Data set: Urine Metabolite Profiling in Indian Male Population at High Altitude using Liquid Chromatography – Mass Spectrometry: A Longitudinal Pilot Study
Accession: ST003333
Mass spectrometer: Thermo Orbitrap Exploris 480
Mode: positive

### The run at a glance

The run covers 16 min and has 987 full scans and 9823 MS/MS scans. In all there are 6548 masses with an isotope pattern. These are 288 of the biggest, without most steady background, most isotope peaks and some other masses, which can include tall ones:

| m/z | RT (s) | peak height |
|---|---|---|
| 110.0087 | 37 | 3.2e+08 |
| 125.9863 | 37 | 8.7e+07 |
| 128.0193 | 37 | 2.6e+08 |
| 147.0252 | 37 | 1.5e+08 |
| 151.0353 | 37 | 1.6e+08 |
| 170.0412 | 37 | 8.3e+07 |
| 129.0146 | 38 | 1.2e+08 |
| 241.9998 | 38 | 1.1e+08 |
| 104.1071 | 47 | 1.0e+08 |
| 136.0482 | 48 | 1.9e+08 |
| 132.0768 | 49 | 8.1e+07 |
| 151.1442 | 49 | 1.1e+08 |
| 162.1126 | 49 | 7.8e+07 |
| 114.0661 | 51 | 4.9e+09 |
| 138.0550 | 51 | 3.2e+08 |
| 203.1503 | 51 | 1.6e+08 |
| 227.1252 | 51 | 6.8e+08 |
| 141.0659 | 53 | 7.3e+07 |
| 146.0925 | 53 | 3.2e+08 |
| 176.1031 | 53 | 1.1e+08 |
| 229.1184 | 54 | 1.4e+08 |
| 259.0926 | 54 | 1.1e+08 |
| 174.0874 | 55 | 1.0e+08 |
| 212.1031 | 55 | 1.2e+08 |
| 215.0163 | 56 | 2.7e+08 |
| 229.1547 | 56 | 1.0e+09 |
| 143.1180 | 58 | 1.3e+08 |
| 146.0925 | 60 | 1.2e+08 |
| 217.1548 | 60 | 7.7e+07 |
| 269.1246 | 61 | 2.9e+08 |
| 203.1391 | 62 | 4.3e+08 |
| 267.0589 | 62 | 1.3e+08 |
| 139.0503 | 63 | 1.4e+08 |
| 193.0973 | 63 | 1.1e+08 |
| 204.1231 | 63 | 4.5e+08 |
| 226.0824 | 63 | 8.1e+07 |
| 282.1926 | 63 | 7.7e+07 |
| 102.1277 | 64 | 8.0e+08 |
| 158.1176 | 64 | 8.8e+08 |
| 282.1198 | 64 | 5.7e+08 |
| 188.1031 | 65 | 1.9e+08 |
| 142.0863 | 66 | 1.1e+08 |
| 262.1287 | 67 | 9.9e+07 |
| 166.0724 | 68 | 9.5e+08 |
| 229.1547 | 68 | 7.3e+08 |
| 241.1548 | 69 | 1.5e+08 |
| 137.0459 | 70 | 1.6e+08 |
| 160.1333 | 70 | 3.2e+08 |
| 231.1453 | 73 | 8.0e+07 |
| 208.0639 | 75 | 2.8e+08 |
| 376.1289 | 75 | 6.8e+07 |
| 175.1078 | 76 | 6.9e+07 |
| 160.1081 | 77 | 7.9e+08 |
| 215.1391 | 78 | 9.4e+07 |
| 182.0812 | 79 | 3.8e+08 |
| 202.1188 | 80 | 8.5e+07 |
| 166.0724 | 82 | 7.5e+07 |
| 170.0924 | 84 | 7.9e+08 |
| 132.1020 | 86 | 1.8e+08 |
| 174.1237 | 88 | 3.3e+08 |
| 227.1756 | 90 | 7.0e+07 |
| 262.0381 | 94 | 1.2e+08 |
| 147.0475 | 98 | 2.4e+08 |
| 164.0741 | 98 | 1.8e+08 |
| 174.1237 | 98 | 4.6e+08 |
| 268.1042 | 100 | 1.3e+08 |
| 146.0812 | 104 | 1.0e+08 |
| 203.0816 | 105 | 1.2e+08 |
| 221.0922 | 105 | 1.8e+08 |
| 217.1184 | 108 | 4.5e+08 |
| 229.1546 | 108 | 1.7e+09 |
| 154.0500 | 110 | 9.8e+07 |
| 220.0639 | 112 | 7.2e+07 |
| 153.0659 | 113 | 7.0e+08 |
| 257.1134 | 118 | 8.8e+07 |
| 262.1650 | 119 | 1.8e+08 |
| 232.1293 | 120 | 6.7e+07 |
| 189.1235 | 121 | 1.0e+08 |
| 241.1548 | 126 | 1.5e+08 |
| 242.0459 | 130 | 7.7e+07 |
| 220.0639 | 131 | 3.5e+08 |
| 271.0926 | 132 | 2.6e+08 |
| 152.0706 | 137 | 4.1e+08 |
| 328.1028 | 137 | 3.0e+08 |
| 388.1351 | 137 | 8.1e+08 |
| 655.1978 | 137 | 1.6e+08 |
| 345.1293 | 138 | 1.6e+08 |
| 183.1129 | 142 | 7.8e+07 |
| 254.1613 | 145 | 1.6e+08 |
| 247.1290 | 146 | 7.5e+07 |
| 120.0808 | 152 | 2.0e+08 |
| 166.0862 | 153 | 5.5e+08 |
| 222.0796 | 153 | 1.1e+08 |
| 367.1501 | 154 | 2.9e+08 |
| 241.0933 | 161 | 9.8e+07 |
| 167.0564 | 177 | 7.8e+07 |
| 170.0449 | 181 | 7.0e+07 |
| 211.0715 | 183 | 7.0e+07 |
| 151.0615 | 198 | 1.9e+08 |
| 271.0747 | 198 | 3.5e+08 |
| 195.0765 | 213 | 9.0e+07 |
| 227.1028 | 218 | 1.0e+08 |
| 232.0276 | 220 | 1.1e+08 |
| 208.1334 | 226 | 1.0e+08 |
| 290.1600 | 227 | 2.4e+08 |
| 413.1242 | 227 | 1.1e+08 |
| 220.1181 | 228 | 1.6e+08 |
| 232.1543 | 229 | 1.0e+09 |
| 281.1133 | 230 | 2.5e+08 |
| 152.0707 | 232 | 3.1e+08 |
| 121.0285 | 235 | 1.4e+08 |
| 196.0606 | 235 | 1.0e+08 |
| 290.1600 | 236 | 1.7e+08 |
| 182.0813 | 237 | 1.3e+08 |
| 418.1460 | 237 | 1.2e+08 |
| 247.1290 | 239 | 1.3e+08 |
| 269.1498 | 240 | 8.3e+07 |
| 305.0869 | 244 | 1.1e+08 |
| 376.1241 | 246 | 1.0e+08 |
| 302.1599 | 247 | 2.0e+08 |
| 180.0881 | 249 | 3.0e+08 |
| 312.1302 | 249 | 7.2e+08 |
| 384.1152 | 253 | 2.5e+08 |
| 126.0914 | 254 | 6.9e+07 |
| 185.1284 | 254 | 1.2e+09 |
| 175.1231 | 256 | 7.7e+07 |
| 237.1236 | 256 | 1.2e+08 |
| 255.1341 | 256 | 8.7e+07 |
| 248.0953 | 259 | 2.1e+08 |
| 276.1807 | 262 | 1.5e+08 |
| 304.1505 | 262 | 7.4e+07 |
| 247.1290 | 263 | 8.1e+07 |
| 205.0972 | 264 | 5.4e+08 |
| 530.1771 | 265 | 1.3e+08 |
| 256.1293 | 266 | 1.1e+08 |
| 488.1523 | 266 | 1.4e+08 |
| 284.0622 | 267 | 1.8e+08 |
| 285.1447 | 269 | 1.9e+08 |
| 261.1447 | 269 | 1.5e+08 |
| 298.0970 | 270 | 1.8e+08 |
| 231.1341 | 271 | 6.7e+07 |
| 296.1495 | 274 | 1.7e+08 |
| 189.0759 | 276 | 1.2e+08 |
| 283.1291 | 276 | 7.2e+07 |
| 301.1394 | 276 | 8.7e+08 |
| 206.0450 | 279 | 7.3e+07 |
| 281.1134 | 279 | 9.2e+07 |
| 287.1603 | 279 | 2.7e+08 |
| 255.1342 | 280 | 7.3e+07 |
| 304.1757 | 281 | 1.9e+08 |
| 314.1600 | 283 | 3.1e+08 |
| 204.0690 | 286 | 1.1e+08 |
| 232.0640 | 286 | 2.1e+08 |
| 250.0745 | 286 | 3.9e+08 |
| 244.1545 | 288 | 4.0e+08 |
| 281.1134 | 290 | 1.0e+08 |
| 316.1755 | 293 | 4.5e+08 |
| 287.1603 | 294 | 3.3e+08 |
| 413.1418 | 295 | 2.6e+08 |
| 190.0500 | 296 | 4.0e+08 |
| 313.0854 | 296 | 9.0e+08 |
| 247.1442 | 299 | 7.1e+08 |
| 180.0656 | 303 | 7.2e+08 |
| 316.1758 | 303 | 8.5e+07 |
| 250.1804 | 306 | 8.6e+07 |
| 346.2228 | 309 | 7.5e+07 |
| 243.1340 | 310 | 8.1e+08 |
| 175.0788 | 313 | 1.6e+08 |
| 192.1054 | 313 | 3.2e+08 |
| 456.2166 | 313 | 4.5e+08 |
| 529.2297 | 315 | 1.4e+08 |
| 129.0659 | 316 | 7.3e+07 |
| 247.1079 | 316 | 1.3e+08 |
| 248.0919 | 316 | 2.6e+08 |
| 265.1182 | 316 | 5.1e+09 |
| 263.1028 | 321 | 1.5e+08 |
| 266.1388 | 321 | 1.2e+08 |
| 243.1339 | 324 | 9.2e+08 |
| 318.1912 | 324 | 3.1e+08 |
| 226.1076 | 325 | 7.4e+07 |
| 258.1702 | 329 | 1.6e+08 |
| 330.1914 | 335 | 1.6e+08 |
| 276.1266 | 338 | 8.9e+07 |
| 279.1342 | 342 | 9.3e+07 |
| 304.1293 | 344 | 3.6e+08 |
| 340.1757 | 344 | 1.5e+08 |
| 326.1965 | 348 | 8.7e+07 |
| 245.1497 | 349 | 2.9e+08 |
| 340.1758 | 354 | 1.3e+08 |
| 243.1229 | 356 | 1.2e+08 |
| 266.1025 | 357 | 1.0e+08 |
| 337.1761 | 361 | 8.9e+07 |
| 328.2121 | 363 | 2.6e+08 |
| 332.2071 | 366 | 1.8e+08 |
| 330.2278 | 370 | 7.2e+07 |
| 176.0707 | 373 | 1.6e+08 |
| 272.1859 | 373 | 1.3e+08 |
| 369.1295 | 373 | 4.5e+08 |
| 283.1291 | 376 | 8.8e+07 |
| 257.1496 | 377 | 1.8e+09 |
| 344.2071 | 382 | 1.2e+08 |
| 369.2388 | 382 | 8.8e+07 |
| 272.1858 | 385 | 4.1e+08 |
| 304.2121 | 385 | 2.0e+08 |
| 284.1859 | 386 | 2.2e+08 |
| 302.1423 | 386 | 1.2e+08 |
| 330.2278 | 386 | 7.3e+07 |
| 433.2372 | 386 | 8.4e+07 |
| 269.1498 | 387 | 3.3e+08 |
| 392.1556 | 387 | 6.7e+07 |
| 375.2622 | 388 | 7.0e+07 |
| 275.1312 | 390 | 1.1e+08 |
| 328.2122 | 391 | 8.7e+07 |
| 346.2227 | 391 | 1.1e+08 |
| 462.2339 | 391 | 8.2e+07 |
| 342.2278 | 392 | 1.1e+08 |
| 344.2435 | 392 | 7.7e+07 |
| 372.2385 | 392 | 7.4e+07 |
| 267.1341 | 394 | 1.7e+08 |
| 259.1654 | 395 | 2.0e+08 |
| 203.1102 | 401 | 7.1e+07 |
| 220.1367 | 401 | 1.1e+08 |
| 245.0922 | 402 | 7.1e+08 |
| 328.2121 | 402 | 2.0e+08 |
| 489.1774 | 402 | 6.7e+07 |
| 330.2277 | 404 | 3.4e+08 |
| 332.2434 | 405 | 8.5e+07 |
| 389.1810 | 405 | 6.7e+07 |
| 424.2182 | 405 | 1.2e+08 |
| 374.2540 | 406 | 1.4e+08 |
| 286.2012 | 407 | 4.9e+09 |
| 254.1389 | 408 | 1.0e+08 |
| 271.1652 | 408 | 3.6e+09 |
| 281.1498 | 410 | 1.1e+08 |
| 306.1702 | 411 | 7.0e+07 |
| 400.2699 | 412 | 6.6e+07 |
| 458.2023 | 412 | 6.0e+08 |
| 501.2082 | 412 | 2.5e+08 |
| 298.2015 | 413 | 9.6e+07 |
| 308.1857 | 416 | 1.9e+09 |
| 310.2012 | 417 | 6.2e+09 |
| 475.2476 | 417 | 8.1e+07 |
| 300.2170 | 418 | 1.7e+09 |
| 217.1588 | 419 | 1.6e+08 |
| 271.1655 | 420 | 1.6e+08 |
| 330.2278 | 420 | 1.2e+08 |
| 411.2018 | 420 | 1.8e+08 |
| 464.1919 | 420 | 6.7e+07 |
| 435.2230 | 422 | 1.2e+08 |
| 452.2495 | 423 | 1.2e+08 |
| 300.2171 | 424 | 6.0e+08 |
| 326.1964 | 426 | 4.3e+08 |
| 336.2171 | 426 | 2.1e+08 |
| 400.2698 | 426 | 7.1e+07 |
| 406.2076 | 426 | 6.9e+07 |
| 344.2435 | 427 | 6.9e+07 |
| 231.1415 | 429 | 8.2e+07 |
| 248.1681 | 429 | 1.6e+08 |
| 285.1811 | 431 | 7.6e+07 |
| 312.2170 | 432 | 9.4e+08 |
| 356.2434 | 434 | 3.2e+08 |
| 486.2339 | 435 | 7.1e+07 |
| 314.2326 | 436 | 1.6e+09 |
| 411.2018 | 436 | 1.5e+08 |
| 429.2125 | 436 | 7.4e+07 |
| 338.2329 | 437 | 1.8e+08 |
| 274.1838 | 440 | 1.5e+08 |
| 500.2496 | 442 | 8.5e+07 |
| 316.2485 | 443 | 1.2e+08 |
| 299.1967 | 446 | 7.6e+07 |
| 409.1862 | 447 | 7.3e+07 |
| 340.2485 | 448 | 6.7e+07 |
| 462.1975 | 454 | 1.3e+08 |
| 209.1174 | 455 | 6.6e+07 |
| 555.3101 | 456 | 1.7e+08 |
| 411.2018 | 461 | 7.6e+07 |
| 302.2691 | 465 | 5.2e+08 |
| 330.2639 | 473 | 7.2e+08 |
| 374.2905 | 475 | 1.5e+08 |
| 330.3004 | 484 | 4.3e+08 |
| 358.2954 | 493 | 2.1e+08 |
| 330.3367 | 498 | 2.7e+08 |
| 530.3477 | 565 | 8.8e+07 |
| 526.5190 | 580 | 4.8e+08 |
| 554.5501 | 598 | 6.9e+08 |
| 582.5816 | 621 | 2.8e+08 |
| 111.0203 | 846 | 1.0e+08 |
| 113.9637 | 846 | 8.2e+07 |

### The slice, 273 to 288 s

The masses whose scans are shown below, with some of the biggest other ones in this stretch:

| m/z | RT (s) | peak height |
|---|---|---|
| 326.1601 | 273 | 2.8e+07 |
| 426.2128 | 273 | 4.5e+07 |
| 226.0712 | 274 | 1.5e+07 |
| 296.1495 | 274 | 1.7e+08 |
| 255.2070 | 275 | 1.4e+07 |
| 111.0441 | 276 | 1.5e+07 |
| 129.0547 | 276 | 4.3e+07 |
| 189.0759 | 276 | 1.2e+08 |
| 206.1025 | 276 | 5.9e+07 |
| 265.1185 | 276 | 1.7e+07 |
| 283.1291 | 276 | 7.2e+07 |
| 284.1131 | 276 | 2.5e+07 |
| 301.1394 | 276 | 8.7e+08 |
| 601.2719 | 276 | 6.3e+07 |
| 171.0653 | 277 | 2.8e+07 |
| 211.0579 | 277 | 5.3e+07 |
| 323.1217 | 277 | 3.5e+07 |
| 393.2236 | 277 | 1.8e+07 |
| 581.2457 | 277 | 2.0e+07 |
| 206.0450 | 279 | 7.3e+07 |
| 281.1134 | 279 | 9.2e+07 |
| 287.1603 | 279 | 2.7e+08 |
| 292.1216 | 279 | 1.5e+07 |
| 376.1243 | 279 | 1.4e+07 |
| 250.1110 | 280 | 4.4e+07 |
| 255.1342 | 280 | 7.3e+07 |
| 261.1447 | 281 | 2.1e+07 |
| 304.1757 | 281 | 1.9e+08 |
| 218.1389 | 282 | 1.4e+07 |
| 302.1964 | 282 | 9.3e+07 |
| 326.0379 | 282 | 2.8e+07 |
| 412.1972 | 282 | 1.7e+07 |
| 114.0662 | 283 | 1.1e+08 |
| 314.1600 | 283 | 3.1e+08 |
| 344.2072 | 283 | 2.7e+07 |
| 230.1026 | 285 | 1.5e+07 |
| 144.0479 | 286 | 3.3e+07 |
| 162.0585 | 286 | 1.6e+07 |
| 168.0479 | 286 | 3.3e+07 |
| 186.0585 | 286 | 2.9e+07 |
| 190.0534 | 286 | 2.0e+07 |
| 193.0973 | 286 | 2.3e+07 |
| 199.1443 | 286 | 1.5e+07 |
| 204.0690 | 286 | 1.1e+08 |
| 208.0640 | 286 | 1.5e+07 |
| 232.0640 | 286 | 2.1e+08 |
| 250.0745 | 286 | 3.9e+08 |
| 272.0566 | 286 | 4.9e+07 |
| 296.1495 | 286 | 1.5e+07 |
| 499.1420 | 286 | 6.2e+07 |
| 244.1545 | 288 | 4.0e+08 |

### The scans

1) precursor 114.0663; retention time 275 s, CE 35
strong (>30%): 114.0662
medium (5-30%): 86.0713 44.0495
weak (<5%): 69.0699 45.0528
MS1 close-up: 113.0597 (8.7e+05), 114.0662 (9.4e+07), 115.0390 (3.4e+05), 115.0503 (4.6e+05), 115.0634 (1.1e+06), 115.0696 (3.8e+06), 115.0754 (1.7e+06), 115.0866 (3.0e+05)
Likely formula C4H7N3O ([M+H]+, ion C4H8N3O+). Estimated probability 0.88.
Peak formulas, by exact mass:
44.0495: C2H6N+ loss of C2H2N2O
86.0713: C3H8N3+ loss of CO
114.0662: C4H8N3O+ precursor
Ranked candidates for C4H7N3O [M+H]+:
15% Creatinine, Cn1cc(O)nc1N
85% none of these

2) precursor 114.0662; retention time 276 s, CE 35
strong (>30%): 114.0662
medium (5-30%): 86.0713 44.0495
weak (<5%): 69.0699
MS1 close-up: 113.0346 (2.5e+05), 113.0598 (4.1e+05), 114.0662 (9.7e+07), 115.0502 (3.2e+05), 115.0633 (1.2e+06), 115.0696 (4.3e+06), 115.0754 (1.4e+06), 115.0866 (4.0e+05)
Likely formula C4H7N3O ([M+H]+, ion C4H8N3O+). Estimated probability 0.80.
Peak formulas, by exact mass:
44.0495: C2H6N+ loss of C2H2N2O
86.0713: C3H8N3+ loss of CO
114.0662: C4H8N3O+ precursor
Ranked candidates for C4H7N3O [M+H]+:
36% Creatinine, CN1CC(=O)NC1=N
64% none of these

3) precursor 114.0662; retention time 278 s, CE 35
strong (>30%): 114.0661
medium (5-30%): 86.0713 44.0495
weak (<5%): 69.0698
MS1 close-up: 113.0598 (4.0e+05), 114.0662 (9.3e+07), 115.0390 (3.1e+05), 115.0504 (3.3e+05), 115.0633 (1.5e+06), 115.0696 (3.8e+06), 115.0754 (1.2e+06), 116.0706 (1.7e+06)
Likely formula C4H7N3O ([M+H]+, ion C4H8N3O+). Estimated probability 0.81.
Peak formulas, by exact mass:
44.0495: C2H6N+ loss of C2H2N2O
86.0713: C3H8N3+ loss of CO
114.0661: C4H8N3O+ precursor
Ranked candidates for C4H7N3O [M+H]+:
35% Creatinine, CN1CC(=O)NC1=N
65% none of these

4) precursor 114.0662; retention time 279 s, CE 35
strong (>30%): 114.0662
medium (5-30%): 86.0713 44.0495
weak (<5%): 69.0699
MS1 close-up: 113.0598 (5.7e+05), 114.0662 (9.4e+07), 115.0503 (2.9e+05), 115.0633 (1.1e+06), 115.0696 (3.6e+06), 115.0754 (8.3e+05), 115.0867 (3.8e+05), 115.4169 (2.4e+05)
Likely formula C4H7N3O ([M+H]+, ion C4H8N3O+). Estimated probability 0.84.
Peak formulas, by exact mass:
44.0495: C2H6N+ loss of C2H2N2O
86.0713: C3H8N3+ loss of CO
114.0662: C4H8N3O+ precursor
Ranked candidates for C4H7N3O [M+H]+:
36% Creatinine, CN1CC(=O)NC1=N
64% none of these

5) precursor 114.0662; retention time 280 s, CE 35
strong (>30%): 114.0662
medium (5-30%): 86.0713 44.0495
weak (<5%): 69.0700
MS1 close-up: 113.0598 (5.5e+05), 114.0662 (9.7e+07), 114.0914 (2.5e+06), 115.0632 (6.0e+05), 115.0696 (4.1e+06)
Likely formula C4H7N3O ([M+H]+, ion C4H8N3O+). Estimated probability 0.83.
Peak formulas, by exact mass:
44.0495: C2H6N+ loss of C2H2N2O
86.0713: C3H8N3+ loss of CO
114.0662: C4H8N3O+ precursor
Ranked candidates for C4H7N3O [M+H]+:
32% Creatinine, CN1CC(=O)NC1=N
68% none of these

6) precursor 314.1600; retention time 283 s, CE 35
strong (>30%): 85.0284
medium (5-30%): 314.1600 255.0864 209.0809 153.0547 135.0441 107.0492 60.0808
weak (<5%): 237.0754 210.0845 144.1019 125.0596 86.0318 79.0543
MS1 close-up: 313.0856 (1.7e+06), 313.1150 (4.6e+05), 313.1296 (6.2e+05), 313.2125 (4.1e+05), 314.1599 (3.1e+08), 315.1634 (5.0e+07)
Ion formula C15H24NO6+; adduct and structure open. Estimated probability 1.00.
Peak formulas, by exact mass:
60.0808: C3H10N+
79.0543: C6H7+
85.0284: C4H5O2+
107.0492: C7H7O+
125.0596: C7H9O2+ loss of C8H15NO4
135.0441: C8H7O2+ loss of C7H17NO4
153.0547: C8H9O3+ loss of C7H15NO3
209.0809: C11H13O4+ loss of C4H11NO2
255.0864: C12H15O6+ loss of C3H9N
314.1600: C15H24NO6+ precursor

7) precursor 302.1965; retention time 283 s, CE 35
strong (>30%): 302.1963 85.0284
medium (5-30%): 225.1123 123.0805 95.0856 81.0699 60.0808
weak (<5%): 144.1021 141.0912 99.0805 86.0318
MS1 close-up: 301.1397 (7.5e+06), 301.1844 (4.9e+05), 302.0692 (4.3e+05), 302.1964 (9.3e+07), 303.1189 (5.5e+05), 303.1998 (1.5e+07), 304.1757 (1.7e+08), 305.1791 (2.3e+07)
[M+H]+ of CAR 8:1;O, C15H27NO5 (rule-based lipid annotation).
Peak formulas, by exact mass:
60.0808: C3H10N+
81.0699: C6H9+
85.0284: C4H5O2+
95.0856: C7H11+
123.0805: C8H11O+ loss of C7H17NO4
141.0912: C8H13O2+ loss of C7H15NO3
225.1123: C12H17O4+
302.1963: C15H28NO5+ precursor

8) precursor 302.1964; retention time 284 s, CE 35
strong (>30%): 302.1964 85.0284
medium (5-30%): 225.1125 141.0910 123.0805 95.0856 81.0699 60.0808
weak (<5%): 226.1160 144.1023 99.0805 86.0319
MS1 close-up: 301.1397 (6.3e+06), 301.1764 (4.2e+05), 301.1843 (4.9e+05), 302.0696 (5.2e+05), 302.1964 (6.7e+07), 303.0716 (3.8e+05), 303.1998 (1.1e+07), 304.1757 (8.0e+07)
[M+H]+ of CAR 8:1;O, C15H27NO5 (rule-based lipid annotation).
Peak formulas, by exact mass:
60.0808: C3H10N+
81.0699: C6H9+
85.0284: C4H5O2+
95.0856: C7H11+
123.0805: C8H11O+ loss of C7H17NO4
141.0910: C8H13O2+ loss of C7H15NO3
225.1125: C12H17O4+
302.1964: C15H28NO5+ precursor

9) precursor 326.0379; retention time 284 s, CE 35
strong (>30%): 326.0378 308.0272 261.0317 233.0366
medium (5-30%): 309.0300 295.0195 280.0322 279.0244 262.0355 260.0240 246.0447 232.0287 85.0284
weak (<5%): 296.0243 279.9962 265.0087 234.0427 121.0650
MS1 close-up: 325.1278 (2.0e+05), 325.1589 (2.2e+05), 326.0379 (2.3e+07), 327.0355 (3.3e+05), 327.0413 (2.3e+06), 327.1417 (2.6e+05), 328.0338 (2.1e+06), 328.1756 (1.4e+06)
Likely Urothion, CSc1c(C(O)CO)sc2nc3nc(N)[nH]c(=O)c3nc12 (C11H11N5O3S2, [M+H]+). Estimated probability 0.77.
Peak formulas, by exact mass:
85.0284: C4H5O2+
232.0287: C9H6N5OS+ loss of C2H6O2S
233.0366: C9H7N5OS+•
246.0447: C10H8N5OS+ loss of CH4O2S
260.0240: C10H6N5O2S+
261.0317: C10H7N5O2S+•
279.0244: C10H9N5OS2+•
279.9962: C9H6N5O2S2+ loss of C2H6O
280.0322: C10H10N5OS2+ loss of CH2O2
295.0195: C10H9N5O2S2+•
308.0272: C11H10N5O2S2+ loss of H2O
326.0378: C11H12N5O3S2+ precursor
Ranked candidates for C11H11N5O3S2 [M+H]+:
77% Urothion, CSc1c(C(O)CO)sc2nc3nc(N)[nH]c(=O)c3nc12
23% none of these

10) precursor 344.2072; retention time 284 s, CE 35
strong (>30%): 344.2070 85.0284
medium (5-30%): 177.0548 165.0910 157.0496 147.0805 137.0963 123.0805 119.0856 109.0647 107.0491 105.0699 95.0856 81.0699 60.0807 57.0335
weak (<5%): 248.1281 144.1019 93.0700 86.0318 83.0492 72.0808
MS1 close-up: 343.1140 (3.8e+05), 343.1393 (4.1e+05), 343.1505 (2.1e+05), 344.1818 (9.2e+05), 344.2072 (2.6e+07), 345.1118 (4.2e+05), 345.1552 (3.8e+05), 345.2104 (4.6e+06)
acylcarnitine; CAR 10:2;O2; C17H29NO6; [M+H]+.
Peak formulas, by exact mass:
57.0335: C3H5O+
60.0807: C3H10N+
72.0808: C4H10N+
81.0699: C6H9+
85.0284: C4H5O2+
93.0700: C7H9+
95.0856: C7H11+
105.0699: C8H9+
107.0491: C7H7O+
109.0647: C7H9O+
119.0856: C9H11+
123.0805: C8H11O+
137.0963: C9H13O+
144.1019: C7H14NO2+
147.0805: C10H11O+
157.0496: C7H9O4+ loss of C10H21NO2
165.0910: C10H13O2+ loss of C7H17NO4
177.0548: C10H9O3+
344.2070: C17H30NO6+ precursor

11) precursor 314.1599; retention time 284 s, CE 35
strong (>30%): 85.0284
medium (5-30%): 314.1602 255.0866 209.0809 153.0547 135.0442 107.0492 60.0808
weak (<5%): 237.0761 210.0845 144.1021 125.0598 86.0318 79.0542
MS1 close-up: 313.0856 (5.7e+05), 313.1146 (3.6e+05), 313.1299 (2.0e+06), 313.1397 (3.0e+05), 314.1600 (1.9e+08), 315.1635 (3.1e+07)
Ion formula C15H24NO6+; adduct and structure open. Estimated probability 1.00.
Peak formulas, by exact mass:
60.0808: C3H10N+
79.0542: C6H7+
85.0284: C4H5O2+
107.0492: C7H7O+
125.0598: C7H9O2+ loss of C8H15NO4
135.0442: C8H7O2+ loss of C7H17NO4
153.0547: C8H9O3+ loss of C7H15NO3
209.0809: C11H13O4+ loss of C4H11NO2
255.0866: C12H15O6+ loss of C3H9N
314.1602: C15H24NO6+ precursor

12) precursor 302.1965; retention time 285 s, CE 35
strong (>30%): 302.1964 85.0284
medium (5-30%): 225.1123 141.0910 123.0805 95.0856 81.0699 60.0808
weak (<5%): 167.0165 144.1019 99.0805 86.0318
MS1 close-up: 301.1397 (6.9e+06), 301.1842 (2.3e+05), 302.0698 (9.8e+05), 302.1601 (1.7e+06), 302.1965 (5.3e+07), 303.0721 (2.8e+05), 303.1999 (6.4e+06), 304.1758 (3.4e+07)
Lipid: CAR 8:1;O (C15H27NO5, [M+H]+). Only the carbons, unsaturation and extra oxygens of the chain are known.
Peak formulas, by exact mass:
60.0808: C3H10N+
81.0699: C6H9+
85.0284: C4H5O2+
95.0856: C7H11+
123.0805: C8H11O+ loss of C7H17NO4
141.0910: C8H13O2+ loss of C7H15NO3
225.1123: C12H17O4+
302.1964: C15H28NO5+ precursor

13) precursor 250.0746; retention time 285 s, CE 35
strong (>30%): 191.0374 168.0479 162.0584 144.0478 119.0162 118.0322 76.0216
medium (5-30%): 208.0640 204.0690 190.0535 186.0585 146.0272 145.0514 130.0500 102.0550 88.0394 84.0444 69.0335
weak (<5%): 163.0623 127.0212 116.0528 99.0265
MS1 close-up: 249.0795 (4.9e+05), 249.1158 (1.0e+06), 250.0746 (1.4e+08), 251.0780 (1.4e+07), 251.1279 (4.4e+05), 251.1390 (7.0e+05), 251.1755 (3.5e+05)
Likely formula C9H15NO5S ([M+H]+, ion C9H16NO5S+). Estimated probability 0.99.
Peak formulas, by exact mass:
69.0335: C4H5O+ loss of C5H11NO4S
76.0216: C2H6NS+ loss of C7H10O5
84.0444: C4H6NO+ loss of C5H10O4S
88.0394: C3H6NO2+ loss of C6H10O3S
102.0550: C4H8NO2+ loss of C5H8O3S
118.0322: C4H8NOS+ loss of C5H8O4
119.0162: C4H7O2S+ loss of C5H9NO3
127.0212: C6H7OS+ loss of C3H9NO4
130.0500: C5H8NO3+ loss of C4H8O2S
144.0478: C6H10NOS+ loss of C3H6O4
146.0272: C5H8NO2S+ loss of C4H8O3
162.0584: C6H12NO2S+ loss of C3H4O3
168.0479: C8H10NOS+
186.0585: C8H12NO2S+ loss of CH2O2 + H2O
190.0535: C7H12NO3S+ loss of C2H4O2
191.0374: C7H11O4S+ loss of C2H5NO
204.0690: C8H14NO3S+ loss of CH2O2
208.0640: C7H14NO4S+ loss of C2H2O
Ranked candidates for C9H15NO5S [M+H]+:
35% CC(=O)NC(CSCC(C)C(=O)O)C(=O)O
26% 3-[(2R)-2-acetamido-2-carboxyethyl]sulfanylbutanoic acid, CC(=O)NC(CSC(C)CC(=O)O)C(=O)O
39% none of these

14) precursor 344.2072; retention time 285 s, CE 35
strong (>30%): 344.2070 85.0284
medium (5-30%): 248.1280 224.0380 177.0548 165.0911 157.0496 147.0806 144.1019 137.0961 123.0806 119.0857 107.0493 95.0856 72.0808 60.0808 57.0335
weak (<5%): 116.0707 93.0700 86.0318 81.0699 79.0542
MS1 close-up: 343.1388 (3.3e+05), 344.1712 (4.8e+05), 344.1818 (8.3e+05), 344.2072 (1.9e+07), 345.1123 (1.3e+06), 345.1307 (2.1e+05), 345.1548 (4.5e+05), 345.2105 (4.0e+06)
[M+H]+ of CAR 10:2;O2, C17H29NO6 (rule-based lipid annotation). The places of the oxygens and of any double bond are not determined.
Peak formulas, by exact mass:
57.0335: C3H5O+
60.0808: C3H10N+
72.0808: C4H10N+
79.0542: C6H7+
81.0699: C6H9+
85.0284: C4H5O2+
93.0700: C7H9+
95.0856: C7H11+
107.0493: C7H7O+
116.0707: C5H10NO2+
119.0857: C9H11+
123.0806: C8H11O+
137.0961: C9H13O+
144.1019: C7H14NO2+
147.0806: C10H11O+
157.0496: C7H9O4+ loss of C10H21NO2
165.0911: C10H13O2+ loss of C7H17NO4
177.0548: C10H9O3+
248.1280: C14H18NO3+
344.2070: C17H30NO6+ precursor

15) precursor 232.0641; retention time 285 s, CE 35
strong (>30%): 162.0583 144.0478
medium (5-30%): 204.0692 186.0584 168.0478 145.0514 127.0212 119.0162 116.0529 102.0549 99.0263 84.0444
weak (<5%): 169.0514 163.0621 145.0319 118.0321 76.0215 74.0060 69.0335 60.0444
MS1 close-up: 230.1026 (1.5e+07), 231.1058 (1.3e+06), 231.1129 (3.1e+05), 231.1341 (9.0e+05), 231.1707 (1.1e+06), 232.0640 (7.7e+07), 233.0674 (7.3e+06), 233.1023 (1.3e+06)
Ion formula C9H14NO4S+; adduct and structure open. Estimated probability 1.00.
Peak formulas, by exact mass:
84.0444: C4H6NO+ loss of C5H8O3S
99.0263: C5H7S+ loss of C4H7NO4
102.0549: C4H8NO2+ loss of C5H6O2S
116.0529: C5H10NS+ loss of C4H4O4
119.0162: C4H7O2S+ loss of C5H7NO2
127.0212: C6H7OS+ loss of C3H7NO3
144.0478: C6H10NOS+ loss of C3H4O3
162.0583: C6H12NO2S+ loss of C3H2O2
168.0478: C8H10NOS+ loss of CH2O2 + H2O
186.0584: C8H12NO2S+ loss of CH2O2
204.0692: C8H14NO3S+ loss of CO

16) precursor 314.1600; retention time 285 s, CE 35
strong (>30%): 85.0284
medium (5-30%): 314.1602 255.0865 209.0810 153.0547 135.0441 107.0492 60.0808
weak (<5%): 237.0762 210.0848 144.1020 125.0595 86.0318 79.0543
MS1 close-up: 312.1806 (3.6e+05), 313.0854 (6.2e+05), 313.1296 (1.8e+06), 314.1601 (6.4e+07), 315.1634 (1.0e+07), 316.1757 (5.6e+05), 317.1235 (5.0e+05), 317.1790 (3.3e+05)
Ion formula C15H24NO6+; adduct and structure open. Estimated probability 1.00.
Peak formulas, by exact mass:
60.0808: C3H10N+
85.0284: C4H5O2+
107.0492: C7H7O+
135.0441: C8H7O2+ loss of C7H17NO4
153.0547: C8H9O3+ loss of C7H15NO3
209.0810: C11H13O4+ loss of C4H11NO2
255.0865: C12H15O6+ loss of C3H9N
314.1602: C15H24NO6+ precursor

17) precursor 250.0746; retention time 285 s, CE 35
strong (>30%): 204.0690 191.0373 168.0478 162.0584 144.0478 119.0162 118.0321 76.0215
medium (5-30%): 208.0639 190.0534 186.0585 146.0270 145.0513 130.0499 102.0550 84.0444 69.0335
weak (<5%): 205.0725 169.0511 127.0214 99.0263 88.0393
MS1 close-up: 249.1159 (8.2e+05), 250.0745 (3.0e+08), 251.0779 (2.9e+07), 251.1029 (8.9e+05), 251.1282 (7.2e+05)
Likely formula C9H15NO5S ([M+H]+, ion C9H16NO5S+). Estimated probability 0.99. Likely class: Carboxylic acids and derivatives.
Peak formulas, by exact mass:
69.0335: C4H5O+ loss of C5H11NO4S
76.0215: C2H6NS+ loss of C7H10O5
84.0444: C4H6NO+ loss of C5H10O4S
88.0393: C3H6NO2+ loss of C6H10O3S
99.0263: C5H7S+ loss of C4H9NO5
102.0550: C4H8NO2+ loss of C5H8O3S
118.0321: C4H8NOS+ loss of C5H8O4
119.0162: C4H7O2S+ loss of C5H9NO3
127.0214: C6H7OS+ loss of C3H9NO4
130.0499: C5H8NO3+ loss of C4H8O2S
144.0478: C6H10NOS+ loss of C3H6O4
146.0270: C5H8NO2S+ loss of C4H8O3
162.0584: C6H12NO2S+ loss of C3H4O3
168.0478: C8H10NOS+
186.0585: C8H12NO2S+ loss of CH2O2 + H2O
190.0534: C7H12NO3S+ loss of C2H4O2
191.0373: C7H11O4S+ loss of C2H5NO
204.0690: C8H14NO3S+ loss of CH2O2
208.0639: C7H14NO4S+ loss of C2H2O
Ranked candidates for C9H15NO5S [M+H]+:
35% CC(=O)NC(CSCC(C)C(=O)O)C(=O)O
26% 3-[(2R)-2-acetamido-2-carboxyethyl]sulfanylbutanoic acid, CC(=O)NC(CSC(C)CC(=O)O)C(=O)O
39% none of these

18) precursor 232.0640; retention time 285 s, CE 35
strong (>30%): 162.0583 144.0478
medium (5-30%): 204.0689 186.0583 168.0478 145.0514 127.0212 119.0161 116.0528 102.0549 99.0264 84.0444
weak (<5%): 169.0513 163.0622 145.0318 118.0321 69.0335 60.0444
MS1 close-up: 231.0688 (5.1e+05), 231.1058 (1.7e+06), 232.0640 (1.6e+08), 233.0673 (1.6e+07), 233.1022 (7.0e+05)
Ion formula C9H14NO4S+; adduct and structure open. Estimated probability 1.00.
Peak formulas, by exact mass:
84.0444: C4H6NO+ loss of C5H8O3S
99.0264: C5H7S+ loss of C4H7NO4
102.0549: C4H8NO2+ loss of C5H6O2S
116.0528: C5H10NS+ loss of C4H4O4
119.0161: C4H7O2S+ loss of C5H7NO2
127.0212: C6H7OS+ loss of C3H7NO3
144.0478: C6H10NOS+ loss of C3H4O3
162.0583: C6H12NO2S+ loss of C3H2O2
168.0478: C8H10NOS+ loss of CH2O2 + H2O
186.0583: C8H12NO2S+ loss of CH2O2
204.0689: C8H14NO3S+ loss of CO

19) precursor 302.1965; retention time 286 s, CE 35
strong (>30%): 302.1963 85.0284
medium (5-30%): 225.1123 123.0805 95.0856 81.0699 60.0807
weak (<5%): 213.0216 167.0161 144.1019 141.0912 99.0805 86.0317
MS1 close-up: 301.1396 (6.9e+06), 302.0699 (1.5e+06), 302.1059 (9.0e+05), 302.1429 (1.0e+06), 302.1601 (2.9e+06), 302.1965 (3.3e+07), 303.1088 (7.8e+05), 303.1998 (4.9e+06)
Level 3: CAR 8:1;O | C15H27NO5 | [M+H]+.
Peak formulas, by exact mass:
60.0807: C3H10N+
81.0699: C6H9+
85.0284: C4H5O2+
95.0856: C7H11+
123.0805: C8H11O+ loss of C7H17NO4
144.1019: C7H14NO2+ loss of C8H14O3
225.1123: C12H17O4+
302.1963: C15H28NO5+ precursor

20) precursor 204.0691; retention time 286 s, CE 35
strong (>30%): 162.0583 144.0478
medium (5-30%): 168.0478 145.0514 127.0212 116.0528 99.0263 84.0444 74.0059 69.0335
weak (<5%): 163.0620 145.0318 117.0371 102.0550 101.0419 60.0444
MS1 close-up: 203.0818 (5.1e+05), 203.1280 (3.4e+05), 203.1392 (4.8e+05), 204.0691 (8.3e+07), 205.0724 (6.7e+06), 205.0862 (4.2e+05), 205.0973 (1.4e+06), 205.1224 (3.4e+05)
Appears at about the same time as scan 13, whose fragments include this mass, so it may be a piece broken off in the ion source. From this scan alone: Ion formula C8H14NO3S+; adduct and structure open. Possibly formed in the source. Estimated probability 1.00.
Peak formulas, by exact mass:
69.0335: C4H5O+ loss of C4H9NO2S
74.0059: C2H4NS+ loss of C6H10O3
84.0444: C4H6NO+ loss of C4H8O2S
99.0263: C5H7S+ loss of C3H7NO3
116.0528: C5H10NS+ loss of C3H4O3
127.0212: C6H7OS+ loss of C2H7NO2
144.0478: C6H10NOS+ loss of C2H4O2
162.0583: C6H12NO2S+ loss of C2H2O
168.0478: C8H10NOS+ loss of 2 H2O

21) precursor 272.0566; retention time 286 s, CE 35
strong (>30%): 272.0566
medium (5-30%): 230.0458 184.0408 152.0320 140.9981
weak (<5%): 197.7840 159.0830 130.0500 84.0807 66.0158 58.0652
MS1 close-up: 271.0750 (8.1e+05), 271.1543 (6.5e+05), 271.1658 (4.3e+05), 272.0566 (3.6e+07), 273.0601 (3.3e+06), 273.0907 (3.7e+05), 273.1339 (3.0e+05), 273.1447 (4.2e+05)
Comes out with scan 13, and the two masses fit one molecule, C9H15NO5S, as [M+H]+ there and [M+Na]+ here. The ion is then C9H15NNaO5S+.
Peak formulas, by exact mass:
58.0652: C3H8N+
84.0807: C5H10N+ loss of C4H5NaO5S
130.0500: C5H8NO3+ loss of C4H7NaO2S
140.9981: C4H6NaO2S+ loss of C5H9NO3
152.0320: C5H7NNaO3+ loss of C4H8O2S
159.0830: C8H15OS+ loss of CNNaO4
184.0408: C6H11NNaO2S+ loss of C3H4O3
230.0458: C7H13NNaO4S+ loss of C2H2O
272.0566: C9H15NNaO5S+ precursor
Ranked candidates for C9H15NO5S [M+Na]+:
18% CC(=O)NC(CSCC(C)C(=O)O)C(=O)O
4% 2-(2-acetamido-2-carboxyethyl)sulfanylbutanoic acid, CCC(SCC(NC(C)=O)C(=O)O)C(=O)O
78% none of these

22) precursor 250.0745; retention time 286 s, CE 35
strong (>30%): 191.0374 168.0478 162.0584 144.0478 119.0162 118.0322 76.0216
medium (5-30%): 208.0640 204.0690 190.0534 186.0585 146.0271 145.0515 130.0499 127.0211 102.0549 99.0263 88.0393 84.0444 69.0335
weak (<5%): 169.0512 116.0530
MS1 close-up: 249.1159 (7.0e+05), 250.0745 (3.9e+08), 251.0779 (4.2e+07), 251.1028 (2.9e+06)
Likely formula C9H15NO5S ([M+H]+, ion C9H16NO5S+). Estimated probability 0.99. Likely class: Carboxylic acids and derivatives.
Peak formulas, by exact mass:
69.0335: C4H5O+ loss of C5H11NO4S
76.0216: C2H6NS+ loss of C7H10O5
84.0444: C4H6NO+ loss of C5H10O4S
88.0393: C3H6NO2+ loss of C6H10O3S
99.0263: C5H7S+ loss of C4H9NO5
102.0549: C4H8NO2+ loss of C5H8O3S
116.0530: C5H10NS+ loss of C4H6O5
118.0322: C4H8NOS+ loss of C5H8O4
119.0162: C4H7O2S+ loss of C5H9NO3
127.0211: C6H7OS+ loss of C3H9NO4
130.0499: C5H8NO3+ loss of C4H8O2S
144.0478: C6H10NOS+ loss of C3H6O4
146.0271: C5H8NO2S+ loss of C4H8O3
162.0584: C6H12NO2S+ loss of C3H4O3
168.0478: C8H10NOS+
186.0585: C8H12NO2S+ loss of CH2O2 + H2O
190.0534: C7H12NO3S+ loss of C2H4O2
191.0374: C7H11O4S+ loss of C2H5NO
204.0690: C8H14NO3S+ loss of CH2O2
208.0640: C7H14NO4S+ loss of C2H2O
Ranked candidates for C9H15NO5S [M+H]+:
35% CC(=O)NC(CSCC(C)C(=O)O)C(=O)O
26% 3-[(2R)-2-acetamido-2-carboxyethyl]sulfanylbutanoic acid, CC(=O)NC(CSC(C)CC(=O)O)C(=O)O
39% none of these

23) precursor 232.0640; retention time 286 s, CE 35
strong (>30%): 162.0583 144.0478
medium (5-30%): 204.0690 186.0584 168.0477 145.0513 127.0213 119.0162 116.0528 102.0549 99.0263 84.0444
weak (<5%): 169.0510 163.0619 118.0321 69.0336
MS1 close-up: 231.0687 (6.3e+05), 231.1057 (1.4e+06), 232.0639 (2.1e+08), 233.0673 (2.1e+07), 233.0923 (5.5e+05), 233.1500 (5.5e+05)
Ion formula C9H14NO4S+; adduct and structure open. Estimated probability 1.00.
Peak formulas, by exact mass:
69.0336: C4H5O+ loss of C5H9NO3S
84.0444: C4H6NO+ loss of C5H8O3S
99.0263: C5H7S+ loss of C4H7NO4
102.0549: C4H8NO2+ loss of C5H6O2S
116.0528: C5H10NS+ loss of C4H4O4
119.0162: C4H7O2S+ loss of C5H7NO2
127.0213: C6H7OS+ loss of C3H7NO3
144.0478: C6H10NOS+ loss of C3H4O3
162.0583: C6H12NO2S+ loss of C3H2O2
168.0477: C8H10NOS+ loss of CH2O2 + H2O
186.0584: C8H12NO2S+ loss of CH2O2
204.0690: C8H14NO3S+ loss of CO

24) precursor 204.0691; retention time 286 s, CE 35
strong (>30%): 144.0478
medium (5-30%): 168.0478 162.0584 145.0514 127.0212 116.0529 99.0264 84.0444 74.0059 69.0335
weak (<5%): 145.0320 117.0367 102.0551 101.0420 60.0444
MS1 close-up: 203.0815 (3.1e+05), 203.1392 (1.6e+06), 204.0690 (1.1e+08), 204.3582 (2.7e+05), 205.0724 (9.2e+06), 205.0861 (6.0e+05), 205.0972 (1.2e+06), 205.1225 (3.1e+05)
Elutes with scan 13, which has this ion among its fragments, so it may be a piece broken off in the ion source. Without that clue: Ion formula C8H14NO3S+; adduct and structure open. Possibly formed in the source. Estimated probability 1.00.
Peak formulas, by exact mass:
69.0335: C4H5O+ loss of C4H9NO2S
74.0059: C2H4NS+ loss of C6H10O3
84.0444: C4H6NO+ loss of C4H8O2S
99.0264: C5H7S+ loss of C3H7NO3
116.0529: C5H10NS+ loss of C3H4O3
127.0212: C6H7OS+ loss of C2H7NO2
144.0478: C6H10NOS+ loss of C2H4O2
162.0584: C6H12NO2S+ loss of C2H2O
168.0478: C8H10NOS+ loss of 2 H2O

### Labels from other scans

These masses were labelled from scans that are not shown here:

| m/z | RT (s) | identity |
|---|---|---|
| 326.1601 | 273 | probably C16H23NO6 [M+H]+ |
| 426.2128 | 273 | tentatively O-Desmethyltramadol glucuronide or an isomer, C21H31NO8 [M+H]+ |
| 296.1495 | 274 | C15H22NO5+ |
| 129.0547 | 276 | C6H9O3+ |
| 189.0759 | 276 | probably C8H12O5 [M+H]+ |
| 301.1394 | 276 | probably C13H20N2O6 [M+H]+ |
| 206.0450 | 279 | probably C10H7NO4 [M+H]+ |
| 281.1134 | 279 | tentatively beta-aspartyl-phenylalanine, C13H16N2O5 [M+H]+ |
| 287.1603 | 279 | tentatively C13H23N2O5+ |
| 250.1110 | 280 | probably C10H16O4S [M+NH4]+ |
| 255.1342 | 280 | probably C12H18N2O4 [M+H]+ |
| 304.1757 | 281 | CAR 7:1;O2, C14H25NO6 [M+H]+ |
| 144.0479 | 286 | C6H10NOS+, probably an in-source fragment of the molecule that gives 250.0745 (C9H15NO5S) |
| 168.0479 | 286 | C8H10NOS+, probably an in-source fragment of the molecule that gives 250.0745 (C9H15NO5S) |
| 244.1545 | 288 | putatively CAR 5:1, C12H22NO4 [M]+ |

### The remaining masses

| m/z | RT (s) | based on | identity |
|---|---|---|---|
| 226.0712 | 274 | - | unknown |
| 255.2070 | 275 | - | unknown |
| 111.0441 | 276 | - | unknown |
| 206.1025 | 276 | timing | probably [M+NH4]+ of the molecule that gives 189.0759 (C8H12O5) |
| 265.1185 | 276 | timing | probably [M+H-2H2O]+ of the molecule that gives 301.1394 (C13H20N2O6) |
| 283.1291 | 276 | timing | probably [M+H-H2O]+ of the molecule that gives 301.1394 (C13H20N2O6) |
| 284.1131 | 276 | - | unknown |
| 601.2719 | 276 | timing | probably [2M+H]+ of the molecule that gives 301.1394 (C13H20N2O6) |
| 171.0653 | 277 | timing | probably [M+H-H2O]+ of the molecule that gives 189.0759 (C8H12O5) |
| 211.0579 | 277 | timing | probably [M+Na]+ of the molecule that gives 189.0759 (C8H12O5) |
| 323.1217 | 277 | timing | probably [M+Na]+ of the molecule that gives 301.1394 (C13H20N2O6) |
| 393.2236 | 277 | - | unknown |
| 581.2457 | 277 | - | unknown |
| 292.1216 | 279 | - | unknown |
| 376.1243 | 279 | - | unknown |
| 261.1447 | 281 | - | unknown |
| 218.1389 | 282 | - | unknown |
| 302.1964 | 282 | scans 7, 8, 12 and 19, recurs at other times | CAR 8:1;O, C15H27NO5 [M+H]+ (perhaps background, or a peak's tail) |
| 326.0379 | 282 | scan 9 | likely Urothion, C11H11N5O3S2 [M+H]+ |
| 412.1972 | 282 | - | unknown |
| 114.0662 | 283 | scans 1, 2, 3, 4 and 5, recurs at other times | probably C4H7N3O [M+H]+ (perhaps background, or a peak's tail) |
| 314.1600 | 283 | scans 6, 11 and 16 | C15H24NO6+ |
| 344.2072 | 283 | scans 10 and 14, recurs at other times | CAR 10:2;O2, C17H29NO6 [M+H]+ (perhaps background, or a peak's tail) |
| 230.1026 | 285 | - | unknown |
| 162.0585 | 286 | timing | probably an in-source fragment of the molecule that gives 250.0745 (C9H15NO5S) |
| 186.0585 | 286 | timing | probably an in-source fragment of the molecule that gives 250.0745 (C9H15NO5S) |
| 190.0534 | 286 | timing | probably an in-source fragment of the molecule that gives 250.0745 (C9H15NO5S) |
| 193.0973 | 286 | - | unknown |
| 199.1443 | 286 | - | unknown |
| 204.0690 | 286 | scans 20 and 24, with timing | C8H14NO3S+, probably an in-source fragment of the molecule that gives 250.0745 (C9H15NO5S) |
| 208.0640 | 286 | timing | probably an in-source fragment of the molecule that gives 250.0745 (C9H15NO5S) |
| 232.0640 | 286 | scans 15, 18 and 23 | C9H14NO4S+ |
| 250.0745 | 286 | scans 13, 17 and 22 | probably C9H15NO5S [M+H]+ |
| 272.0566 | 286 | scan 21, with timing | probably [M+Na]+ of the molecule that gives 250.0745 (C9H15NO5S) |
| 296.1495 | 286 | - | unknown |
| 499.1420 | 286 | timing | probably [2M+H]+ of the molecule that gives 250.0745 (C9H15NO5S) |

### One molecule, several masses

- At 276 s, 5 masses probably come from one molecule, C13H20N2O6: 301.1394 [M+H]+, 323.1217 [M+Na]+, 283.1291 [M+H-H2O]+, 265.1185 [M+H-2H2O]+ and 601.2719 [2M+H]+.
- At 276 s, 4 masses probably come from one molecule, C8H12O5: 189.0759 [M+H]+, 211.0579 [M+Na]+, 206.1025 [M+NH4]+ and 171.0653 [M+H-H2O]+.
- At 286 s, 10 masses probably come from one molecule, C9H15NO5S: 250.0745 [M+H]+, 272.0566 [M+Na]+, 499.1420 [2M+H]+, 144.0479 fragment, 162.0585 fragment, 168.0479 fragment, 186.0585 fragment, 190.0534 fragment, 204.0690 fragment and 208.0640 fragment.